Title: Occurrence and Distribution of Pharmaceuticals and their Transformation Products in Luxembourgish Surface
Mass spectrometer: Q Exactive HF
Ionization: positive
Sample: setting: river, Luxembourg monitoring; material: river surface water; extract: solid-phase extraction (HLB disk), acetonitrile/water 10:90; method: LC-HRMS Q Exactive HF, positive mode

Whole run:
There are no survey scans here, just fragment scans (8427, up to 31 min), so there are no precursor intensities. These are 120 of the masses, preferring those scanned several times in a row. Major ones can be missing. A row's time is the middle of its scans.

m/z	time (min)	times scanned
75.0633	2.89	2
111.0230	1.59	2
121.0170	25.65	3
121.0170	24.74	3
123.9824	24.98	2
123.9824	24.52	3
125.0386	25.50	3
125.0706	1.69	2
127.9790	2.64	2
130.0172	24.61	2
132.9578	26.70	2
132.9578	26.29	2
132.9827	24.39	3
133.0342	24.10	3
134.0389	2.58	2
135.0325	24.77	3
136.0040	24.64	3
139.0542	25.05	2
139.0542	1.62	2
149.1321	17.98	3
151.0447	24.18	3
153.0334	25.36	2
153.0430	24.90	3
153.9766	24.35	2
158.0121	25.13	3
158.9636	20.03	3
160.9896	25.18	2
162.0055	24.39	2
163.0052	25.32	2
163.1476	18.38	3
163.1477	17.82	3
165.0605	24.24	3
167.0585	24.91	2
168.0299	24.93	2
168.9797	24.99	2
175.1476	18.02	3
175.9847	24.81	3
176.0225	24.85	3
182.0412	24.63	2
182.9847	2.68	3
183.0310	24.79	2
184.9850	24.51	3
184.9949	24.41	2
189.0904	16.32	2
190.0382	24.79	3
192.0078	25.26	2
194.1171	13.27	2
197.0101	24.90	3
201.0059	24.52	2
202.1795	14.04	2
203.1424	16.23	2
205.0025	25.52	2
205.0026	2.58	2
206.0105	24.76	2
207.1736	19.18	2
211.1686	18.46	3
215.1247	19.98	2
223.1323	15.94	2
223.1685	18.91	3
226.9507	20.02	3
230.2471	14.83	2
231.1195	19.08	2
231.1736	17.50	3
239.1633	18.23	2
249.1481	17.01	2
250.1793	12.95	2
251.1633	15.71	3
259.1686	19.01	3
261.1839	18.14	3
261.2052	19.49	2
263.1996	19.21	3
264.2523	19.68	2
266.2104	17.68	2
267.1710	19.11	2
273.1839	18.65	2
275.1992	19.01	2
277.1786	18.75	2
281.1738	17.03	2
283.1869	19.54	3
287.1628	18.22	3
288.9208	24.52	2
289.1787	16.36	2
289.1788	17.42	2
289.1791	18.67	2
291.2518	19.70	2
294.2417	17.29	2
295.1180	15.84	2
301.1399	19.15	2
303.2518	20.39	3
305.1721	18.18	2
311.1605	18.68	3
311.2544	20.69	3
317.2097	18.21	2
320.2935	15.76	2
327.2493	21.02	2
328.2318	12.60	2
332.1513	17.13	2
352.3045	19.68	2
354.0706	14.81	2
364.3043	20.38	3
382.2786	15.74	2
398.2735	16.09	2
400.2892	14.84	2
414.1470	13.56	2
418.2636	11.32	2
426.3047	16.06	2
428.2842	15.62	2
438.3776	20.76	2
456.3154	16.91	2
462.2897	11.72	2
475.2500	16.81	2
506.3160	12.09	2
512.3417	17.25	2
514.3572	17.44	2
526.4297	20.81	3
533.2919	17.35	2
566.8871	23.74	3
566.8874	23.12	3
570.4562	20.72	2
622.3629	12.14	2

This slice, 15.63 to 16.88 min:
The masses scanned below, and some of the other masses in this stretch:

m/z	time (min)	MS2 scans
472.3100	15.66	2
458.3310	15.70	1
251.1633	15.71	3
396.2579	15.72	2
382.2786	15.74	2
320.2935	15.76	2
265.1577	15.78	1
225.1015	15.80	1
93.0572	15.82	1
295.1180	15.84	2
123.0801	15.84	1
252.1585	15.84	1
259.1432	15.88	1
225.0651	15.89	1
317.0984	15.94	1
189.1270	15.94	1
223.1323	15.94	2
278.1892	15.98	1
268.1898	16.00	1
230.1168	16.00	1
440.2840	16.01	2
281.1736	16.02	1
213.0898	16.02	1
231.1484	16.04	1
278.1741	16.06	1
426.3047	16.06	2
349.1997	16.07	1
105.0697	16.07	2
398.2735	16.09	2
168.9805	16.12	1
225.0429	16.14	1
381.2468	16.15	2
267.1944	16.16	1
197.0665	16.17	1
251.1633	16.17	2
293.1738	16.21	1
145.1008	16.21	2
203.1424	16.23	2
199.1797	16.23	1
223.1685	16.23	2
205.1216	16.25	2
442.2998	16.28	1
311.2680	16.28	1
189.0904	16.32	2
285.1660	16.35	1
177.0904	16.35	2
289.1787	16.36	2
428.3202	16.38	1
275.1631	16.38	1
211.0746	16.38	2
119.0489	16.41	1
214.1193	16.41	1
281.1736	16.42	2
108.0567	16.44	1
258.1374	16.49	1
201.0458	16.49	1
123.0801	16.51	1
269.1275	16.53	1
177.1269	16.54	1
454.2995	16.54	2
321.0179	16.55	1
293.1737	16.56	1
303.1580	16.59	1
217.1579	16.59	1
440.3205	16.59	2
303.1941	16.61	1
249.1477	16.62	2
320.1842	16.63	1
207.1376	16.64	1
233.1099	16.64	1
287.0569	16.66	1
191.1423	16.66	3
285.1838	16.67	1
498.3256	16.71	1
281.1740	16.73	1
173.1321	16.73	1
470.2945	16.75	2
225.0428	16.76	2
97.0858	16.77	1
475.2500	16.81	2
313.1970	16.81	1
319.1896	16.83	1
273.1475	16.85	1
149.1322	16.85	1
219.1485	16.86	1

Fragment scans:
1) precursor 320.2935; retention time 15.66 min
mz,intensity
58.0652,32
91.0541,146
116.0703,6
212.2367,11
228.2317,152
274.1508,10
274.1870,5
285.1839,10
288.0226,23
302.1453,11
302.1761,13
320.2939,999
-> Likely formula C21H38NO ([M]+, ion C21H38NO+). Estimated probability 0.92. Class: Benzene and substituted derivatives.
Candidates for C21H38NO [M]+, with the chance of each: benzyl-(12-hydroxydodecyl)-dimethylazanium, C[N+](C)(CCCCCCCCCCCCO)Cc1ccccc1 (48%); benzyl-(2-hydroxydodecyl)-dimethylazanium, CCCCCCCCCCC(O)C[N+](C)(C)Cc1ccccc1 (12%); benzyl-(11-hydroxydodecyl)-dimethylazanium, CC(O)CCCCCCCCCC[N+](C)(C)Cc1ccccc1 (10%); other (30%)

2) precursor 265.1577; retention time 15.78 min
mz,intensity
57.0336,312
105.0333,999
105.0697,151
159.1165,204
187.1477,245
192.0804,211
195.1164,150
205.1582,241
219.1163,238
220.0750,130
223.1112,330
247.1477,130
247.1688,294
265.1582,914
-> Neutral losses: H2O to 247.1477, C3H6 to 223.1112, C2H6O to 219.1163. Ion formula probably C19H21O+. Estimated probability 0.83.

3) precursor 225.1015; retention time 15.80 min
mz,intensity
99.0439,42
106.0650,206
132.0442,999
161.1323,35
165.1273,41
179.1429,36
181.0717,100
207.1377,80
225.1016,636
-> The ion is C14H13N2O+. Estimated probability 1.00.

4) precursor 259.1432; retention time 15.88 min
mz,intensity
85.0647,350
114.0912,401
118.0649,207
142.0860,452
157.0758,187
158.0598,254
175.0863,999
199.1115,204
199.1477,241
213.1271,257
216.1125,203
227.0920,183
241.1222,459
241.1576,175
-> Likely formula C15H18N2O2 ([M+H]+, ion C15H19N2O2+). Estimated probability 0.97.

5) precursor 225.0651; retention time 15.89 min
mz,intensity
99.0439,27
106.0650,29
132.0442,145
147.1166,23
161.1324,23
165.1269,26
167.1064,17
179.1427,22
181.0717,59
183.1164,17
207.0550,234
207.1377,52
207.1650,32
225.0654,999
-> Neutral losses: H2O to 207.0550. Low-mass fragments fit 106.0650 C7H8N+. Formula candidates: C13H9N2O2+ 0.88. Top candidate: [M+H]+ of C13H8N2O2.

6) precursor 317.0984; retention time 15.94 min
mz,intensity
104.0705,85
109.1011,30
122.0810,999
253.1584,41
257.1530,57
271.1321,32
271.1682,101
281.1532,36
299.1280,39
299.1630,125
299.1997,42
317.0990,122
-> Ion formula probably C15H18NaO6+. This ion alone may not settle the call. Much of the strong signal is not assigned to this ion.

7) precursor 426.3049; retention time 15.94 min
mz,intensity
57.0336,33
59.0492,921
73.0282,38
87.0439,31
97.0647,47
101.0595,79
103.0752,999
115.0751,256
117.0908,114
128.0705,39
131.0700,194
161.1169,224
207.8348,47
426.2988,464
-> Likely formula C20H40O8 ([M+NH4]+, ion C20H44NO8+). Estimated probability 0.81.

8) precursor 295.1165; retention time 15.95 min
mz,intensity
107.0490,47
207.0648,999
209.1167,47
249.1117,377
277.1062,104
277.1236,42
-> Likely formula C15H18O6 ([M+H]+, ion C15H19O6+). Estimated probability 0.97. Class: Isocoumarans.
Candidates for C15H18O6 [M+H]+, with the chance of each: COc1c(C)c2c(c(O)c1CCC(C)C(=O)O)C(=O)OC2 (34%); COc1c(CCC(C)C(=O)O)c(O)c(C)c2c1C(=O)OC2 (11%); other (55%)

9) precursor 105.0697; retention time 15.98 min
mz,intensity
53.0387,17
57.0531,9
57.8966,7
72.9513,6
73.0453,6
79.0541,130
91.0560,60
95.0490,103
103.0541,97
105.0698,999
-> The ion is C8H9+. A better scan would help confirm this.

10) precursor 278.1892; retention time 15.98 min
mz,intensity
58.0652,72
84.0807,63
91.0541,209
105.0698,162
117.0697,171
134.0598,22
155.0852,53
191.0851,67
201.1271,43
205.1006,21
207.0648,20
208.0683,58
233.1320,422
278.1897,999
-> The ion is C20H24N+. Estimated probability 1.00. Class: Dibenzocycloheptenes.

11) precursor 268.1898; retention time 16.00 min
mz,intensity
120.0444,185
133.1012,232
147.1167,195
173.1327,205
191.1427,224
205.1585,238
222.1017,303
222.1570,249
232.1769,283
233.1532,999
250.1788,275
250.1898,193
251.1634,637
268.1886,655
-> The ion is C15H26NO3+. Estimated probability 0.99. Class: Prenol lipids.

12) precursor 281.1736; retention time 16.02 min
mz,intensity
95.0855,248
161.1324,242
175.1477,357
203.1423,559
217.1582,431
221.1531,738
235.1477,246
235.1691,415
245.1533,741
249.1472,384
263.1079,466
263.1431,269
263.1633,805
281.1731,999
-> Likely formula C16H24O4 ([M+H]+, ion C16H25O4+). Estimated probability 0.80.

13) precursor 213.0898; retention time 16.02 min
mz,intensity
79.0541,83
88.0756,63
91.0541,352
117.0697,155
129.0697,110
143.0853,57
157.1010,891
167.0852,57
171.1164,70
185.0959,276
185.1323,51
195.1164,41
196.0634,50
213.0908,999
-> The ion is C14H13O2+. Estimated probability 0.92.

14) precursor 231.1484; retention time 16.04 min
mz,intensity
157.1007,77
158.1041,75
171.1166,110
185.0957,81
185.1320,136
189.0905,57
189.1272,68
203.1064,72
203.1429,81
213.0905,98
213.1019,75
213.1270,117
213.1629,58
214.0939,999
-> Low-mass fragments fit 171.1166 C13H15+, 157.1007 C12H13+.

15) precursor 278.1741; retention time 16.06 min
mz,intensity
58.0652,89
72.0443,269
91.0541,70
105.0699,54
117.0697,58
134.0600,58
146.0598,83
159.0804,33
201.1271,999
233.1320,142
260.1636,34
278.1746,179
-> The ion is C16H24NO3+. Estimated probability 0.99.

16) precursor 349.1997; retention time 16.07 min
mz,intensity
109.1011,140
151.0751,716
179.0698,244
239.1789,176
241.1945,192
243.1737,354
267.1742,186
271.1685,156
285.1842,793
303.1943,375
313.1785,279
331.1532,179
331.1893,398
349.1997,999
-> The ion is C20H29O5+. Estimated probability 1.00.

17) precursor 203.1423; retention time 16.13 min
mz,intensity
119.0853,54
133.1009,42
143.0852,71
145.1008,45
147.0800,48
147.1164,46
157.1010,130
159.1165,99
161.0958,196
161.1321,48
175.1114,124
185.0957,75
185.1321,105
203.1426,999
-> The ion is C14H19O+. Estimated probability 1.00.

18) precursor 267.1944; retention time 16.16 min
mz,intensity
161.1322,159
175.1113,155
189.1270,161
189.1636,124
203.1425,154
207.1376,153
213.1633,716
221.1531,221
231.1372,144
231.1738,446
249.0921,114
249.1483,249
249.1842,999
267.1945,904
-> The ion is C16H27O3+. Estimated probability 1.00.

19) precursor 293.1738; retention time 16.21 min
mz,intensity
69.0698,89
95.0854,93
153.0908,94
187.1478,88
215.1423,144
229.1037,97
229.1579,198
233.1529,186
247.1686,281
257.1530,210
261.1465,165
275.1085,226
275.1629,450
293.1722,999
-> The ion is C17H25O4+. Estimated probability 0.99.

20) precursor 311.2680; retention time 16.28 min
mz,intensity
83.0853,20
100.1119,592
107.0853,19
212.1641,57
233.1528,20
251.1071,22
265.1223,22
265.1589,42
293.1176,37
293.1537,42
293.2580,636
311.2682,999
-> Likely formula C18H34N2O2 ([M+H]+, ion C18H35N2O2+). Estimated probability 0.87.
Candidates for C18H34N2O2 [M+H]+, with the chance of each: 1,8-diazacycloicosane-9,20-dione, O=C1CCCCCCCCCCC(=O)NCCCCCCN1 (52%); other (48%)

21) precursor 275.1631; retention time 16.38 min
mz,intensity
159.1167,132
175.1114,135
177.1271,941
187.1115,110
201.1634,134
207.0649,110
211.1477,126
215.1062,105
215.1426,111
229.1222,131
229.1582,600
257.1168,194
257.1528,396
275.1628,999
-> The ion is C17H23O3+. Estimated probability 1.00.

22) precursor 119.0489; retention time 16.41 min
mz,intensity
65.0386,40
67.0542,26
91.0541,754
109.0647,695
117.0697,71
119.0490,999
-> The ion is C8H7O+. Estimated probability 1.00.

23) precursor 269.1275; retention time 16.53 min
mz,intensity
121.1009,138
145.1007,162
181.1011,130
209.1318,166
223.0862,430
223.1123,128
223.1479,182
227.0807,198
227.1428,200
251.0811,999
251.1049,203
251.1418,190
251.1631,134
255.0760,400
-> Neutral losses: C3H6 to 227.0807, C2H6O to 223.0862. Low-mass fragments fit 145.1007 C11H13+, 121.1009 C9H13+.

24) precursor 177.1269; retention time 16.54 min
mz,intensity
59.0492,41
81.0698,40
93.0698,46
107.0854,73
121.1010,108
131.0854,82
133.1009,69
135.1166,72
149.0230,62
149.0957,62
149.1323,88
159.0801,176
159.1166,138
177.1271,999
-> Neutral losses: H2O to 159.1166, CO to 149.1323, C2H2O to 135.1166, C2H6O to 131.0854. The ion is C12H17O+. Estimated probability 1.00.

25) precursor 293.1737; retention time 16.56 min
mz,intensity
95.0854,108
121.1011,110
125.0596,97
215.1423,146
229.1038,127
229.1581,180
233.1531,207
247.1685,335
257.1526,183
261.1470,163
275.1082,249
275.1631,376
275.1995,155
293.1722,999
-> The ion is C17H25O4+. Estimated probability 0.99.

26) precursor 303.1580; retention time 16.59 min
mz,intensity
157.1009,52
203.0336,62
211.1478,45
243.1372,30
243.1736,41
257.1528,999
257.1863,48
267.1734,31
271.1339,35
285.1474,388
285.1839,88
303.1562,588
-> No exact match. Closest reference: 8,9-epoxy-14-oxo-germacra-1,10E,4,5Z,7,11-trienolide, C=C1C(=O)OC2C=C(C)CCC=C(C=O)C3OC3C12 ([M+H]+ 261.1121), shifted by +42.0470 (+C3H6). Likely C18H22O4, observed as [M+H]+. The formula is firmer than the structure.

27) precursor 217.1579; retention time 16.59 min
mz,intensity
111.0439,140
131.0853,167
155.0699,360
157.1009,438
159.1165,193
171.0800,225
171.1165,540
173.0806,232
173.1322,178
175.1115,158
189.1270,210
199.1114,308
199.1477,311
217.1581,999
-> The ion is C15H21O+. Estimated probability 1.00.

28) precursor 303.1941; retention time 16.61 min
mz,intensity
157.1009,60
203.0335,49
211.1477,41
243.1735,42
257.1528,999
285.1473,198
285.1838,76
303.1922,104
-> The ion is C19H27O3+. Estimated probability 1.00.

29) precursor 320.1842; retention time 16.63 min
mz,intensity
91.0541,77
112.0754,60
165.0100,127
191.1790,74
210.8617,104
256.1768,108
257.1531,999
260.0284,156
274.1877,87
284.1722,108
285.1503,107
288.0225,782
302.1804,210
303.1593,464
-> Comes out with scan 26, and together they fit one molecule, C18H22O4, as [M+H]+ there and [M+NH4]+ here. So this ion is probably C18H26NO4+.

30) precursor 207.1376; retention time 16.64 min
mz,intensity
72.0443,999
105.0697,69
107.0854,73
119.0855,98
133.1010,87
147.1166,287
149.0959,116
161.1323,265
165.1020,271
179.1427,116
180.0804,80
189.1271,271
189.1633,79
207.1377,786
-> Neutral losses: H2O to 189.1271, CO to 179.1427, CH2O2 to 161.1323, C2H4O2 to 147.1166. The ion is C13H19O2+.

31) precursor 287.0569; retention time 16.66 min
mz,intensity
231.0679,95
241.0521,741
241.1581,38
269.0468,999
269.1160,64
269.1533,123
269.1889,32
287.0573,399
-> C15H11ClN2O2, seen as [M+H]+. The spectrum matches Oxazepam, O=C1Nc2ccc(Cl)cc2C(c2ccccc2)=NC1O (MSI level 2). Compound class: Organoheterocyclic compounds / Benzodiazepines.

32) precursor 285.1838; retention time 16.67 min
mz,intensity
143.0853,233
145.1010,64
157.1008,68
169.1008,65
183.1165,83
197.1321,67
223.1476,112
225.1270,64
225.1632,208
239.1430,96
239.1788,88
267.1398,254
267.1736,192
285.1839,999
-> Neutral losses: H2O to 267.1736, CH2O2 to 239.1788, C2H6O to 239.1430, C2H4O2 to 225.1632. The ion is C19H25O2+. Estimated probability 1.00.

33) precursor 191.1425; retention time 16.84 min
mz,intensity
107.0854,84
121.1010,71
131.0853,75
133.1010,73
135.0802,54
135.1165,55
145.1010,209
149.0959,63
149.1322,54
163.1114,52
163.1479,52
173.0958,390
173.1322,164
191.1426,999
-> Neutral losses: H2O to 173.1322, C3H6 to 149.0959, C2H6O to 145.1010, C4H8 to 135.0802. The ion is C13H19O+. Estimated probability 1.00.

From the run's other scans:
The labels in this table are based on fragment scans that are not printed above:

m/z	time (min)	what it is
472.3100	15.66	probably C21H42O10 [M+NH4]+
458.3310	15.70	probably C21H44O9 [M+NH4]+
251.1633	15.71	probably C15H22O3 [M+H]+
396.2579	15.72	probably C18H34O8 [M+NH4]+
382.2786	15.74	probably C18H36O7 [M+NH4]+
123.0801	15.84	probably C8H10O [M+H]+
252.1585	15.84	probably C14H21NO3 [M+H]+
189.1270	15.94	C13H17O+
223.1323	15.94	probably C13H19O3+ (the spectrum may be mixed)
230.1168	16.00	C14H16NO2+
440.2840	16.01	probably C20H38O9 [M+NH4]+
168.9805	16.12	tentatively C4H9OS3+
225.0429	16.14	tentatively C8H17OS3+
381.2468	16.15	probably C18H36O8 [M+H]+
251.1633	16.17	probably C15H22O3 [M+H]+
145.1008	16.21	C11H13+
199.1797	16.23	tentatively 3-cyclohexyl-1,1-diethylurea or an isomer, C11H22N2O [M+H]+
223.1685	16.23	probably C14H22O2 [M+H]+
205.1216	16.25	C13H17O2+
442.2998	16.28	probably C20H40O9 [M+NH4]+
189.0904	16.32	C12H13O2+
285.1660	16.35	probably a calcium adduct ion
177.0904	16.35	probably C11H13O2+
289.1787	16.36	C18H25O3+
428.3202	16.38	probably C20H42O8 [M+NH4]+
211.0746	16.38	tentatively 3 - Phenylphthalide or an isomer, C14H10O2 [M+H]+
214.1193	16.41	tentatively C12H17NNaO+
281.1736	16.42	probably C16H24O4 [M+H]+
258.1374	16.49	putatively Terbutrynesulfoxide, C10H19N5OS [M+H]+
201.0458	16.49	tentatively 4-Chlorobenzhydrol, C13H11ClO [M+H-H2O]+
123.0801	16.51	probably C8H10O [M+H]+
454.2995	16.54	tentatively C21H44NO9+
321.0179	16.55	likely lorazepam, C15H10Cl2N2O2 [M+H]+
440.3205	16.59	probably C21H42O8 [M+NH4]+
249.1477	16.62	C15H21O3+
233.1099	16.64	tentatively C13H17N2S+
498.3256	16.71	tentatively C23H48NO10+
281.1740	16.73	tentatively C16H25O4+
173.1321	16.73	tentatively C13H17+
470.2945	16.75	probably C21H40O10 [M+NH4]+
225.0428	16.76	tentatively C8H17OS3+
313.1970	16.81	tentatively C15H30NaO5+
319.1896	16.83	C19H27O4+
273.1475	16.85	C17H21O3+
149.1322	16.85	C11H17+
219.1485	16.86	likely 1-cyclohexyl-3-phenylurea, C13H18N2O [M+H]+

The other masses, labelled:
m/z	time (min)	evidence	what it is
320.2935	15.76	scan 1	probably C21H38NO [M]+
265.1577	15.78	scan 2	tentatively C19H21O+
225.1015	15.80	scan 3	C14H13N2O+
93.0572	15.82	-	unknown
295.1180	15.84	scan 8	probably C15H18O6 [M+H]+
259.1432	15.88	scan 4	probably C15H18N2O2 [M+H]+
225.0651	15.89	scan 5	unknown
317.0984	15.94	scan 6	tentatively C15H18NaO6+ (the spectrum may be mixed)
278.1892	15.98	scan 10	C20H24N+
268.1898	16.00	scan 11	C15H26NO3+
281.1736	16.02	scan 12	probably C16H24O4 [M+H]+
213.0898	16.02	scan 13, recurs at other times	C14H13O2+ (perhaps background, or a peak's tail)
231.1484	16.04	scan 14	unknown
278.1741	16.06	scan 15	C16H24NO3+
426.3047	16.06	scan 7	probably C20H40O8 [M+NH4]+
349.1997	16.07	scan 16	C20H29O5+
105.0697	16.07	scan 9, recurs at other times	probably C8H9+ (perhaps background, or a peak's tail)
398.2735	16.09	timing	probably [M+NH4]+ of the molecule that gives 381.2468 (C18H36O8)
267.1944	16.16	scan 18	C16H27O3+
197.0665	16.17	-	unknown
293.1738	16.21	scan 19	C17H25O4+
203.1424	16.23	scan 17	C14H19O+
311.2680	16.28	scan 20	probably C18H34N2O2 [M+H]+
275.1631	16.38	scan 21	C17H23O3+
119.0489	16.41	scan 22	C8H7O+
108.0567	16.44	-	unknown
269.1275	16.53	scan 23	unknown
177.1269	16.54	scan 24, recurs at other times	C12H17O+ (perhaps background, or a peak's tail)
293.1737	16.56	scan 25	C17H25O4+
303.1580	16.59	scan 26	probably C18H22O4 [M+H]+
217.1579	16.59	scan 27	C15H21O+
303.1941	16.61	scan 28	C19H27O3+
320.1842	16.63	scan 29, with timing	probably [M+NH4]+ of the molecule that gives 303.1580 (C18H22O4)
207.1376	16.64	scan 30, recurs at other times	probably C13H19O2+ (perhaps background, or a peak's tail)
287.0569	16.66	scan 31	putatively Oxazepam, C15H11ClN2O2 [M+H]+
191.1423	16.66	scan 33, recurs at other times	C13H19O+ (perhaps background, or a peak's tail)
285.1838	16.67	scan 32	C19H25O2+
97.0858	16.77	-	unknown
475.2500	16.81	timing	probably [M+Na]+ of the molecule that gives 470.2945 (C21H40O10)

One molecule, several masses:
- At 16.15 min, 2 masses probably come from one molecule, C18H36O8: 381.2468 [M+H]+ and 398.2735 [M+NH4]+.
- At 16.59 min, 2 masses probably come from one molecule, C18H22O4: 303.1580 [M+H]+ and 320.1842 [M+NH4]+.
- At 16.75 min, 2 masses probably come from one molecule, C21H40O10: 470.2945 [M+NH4]+ and 475.2500 [M+Na]+.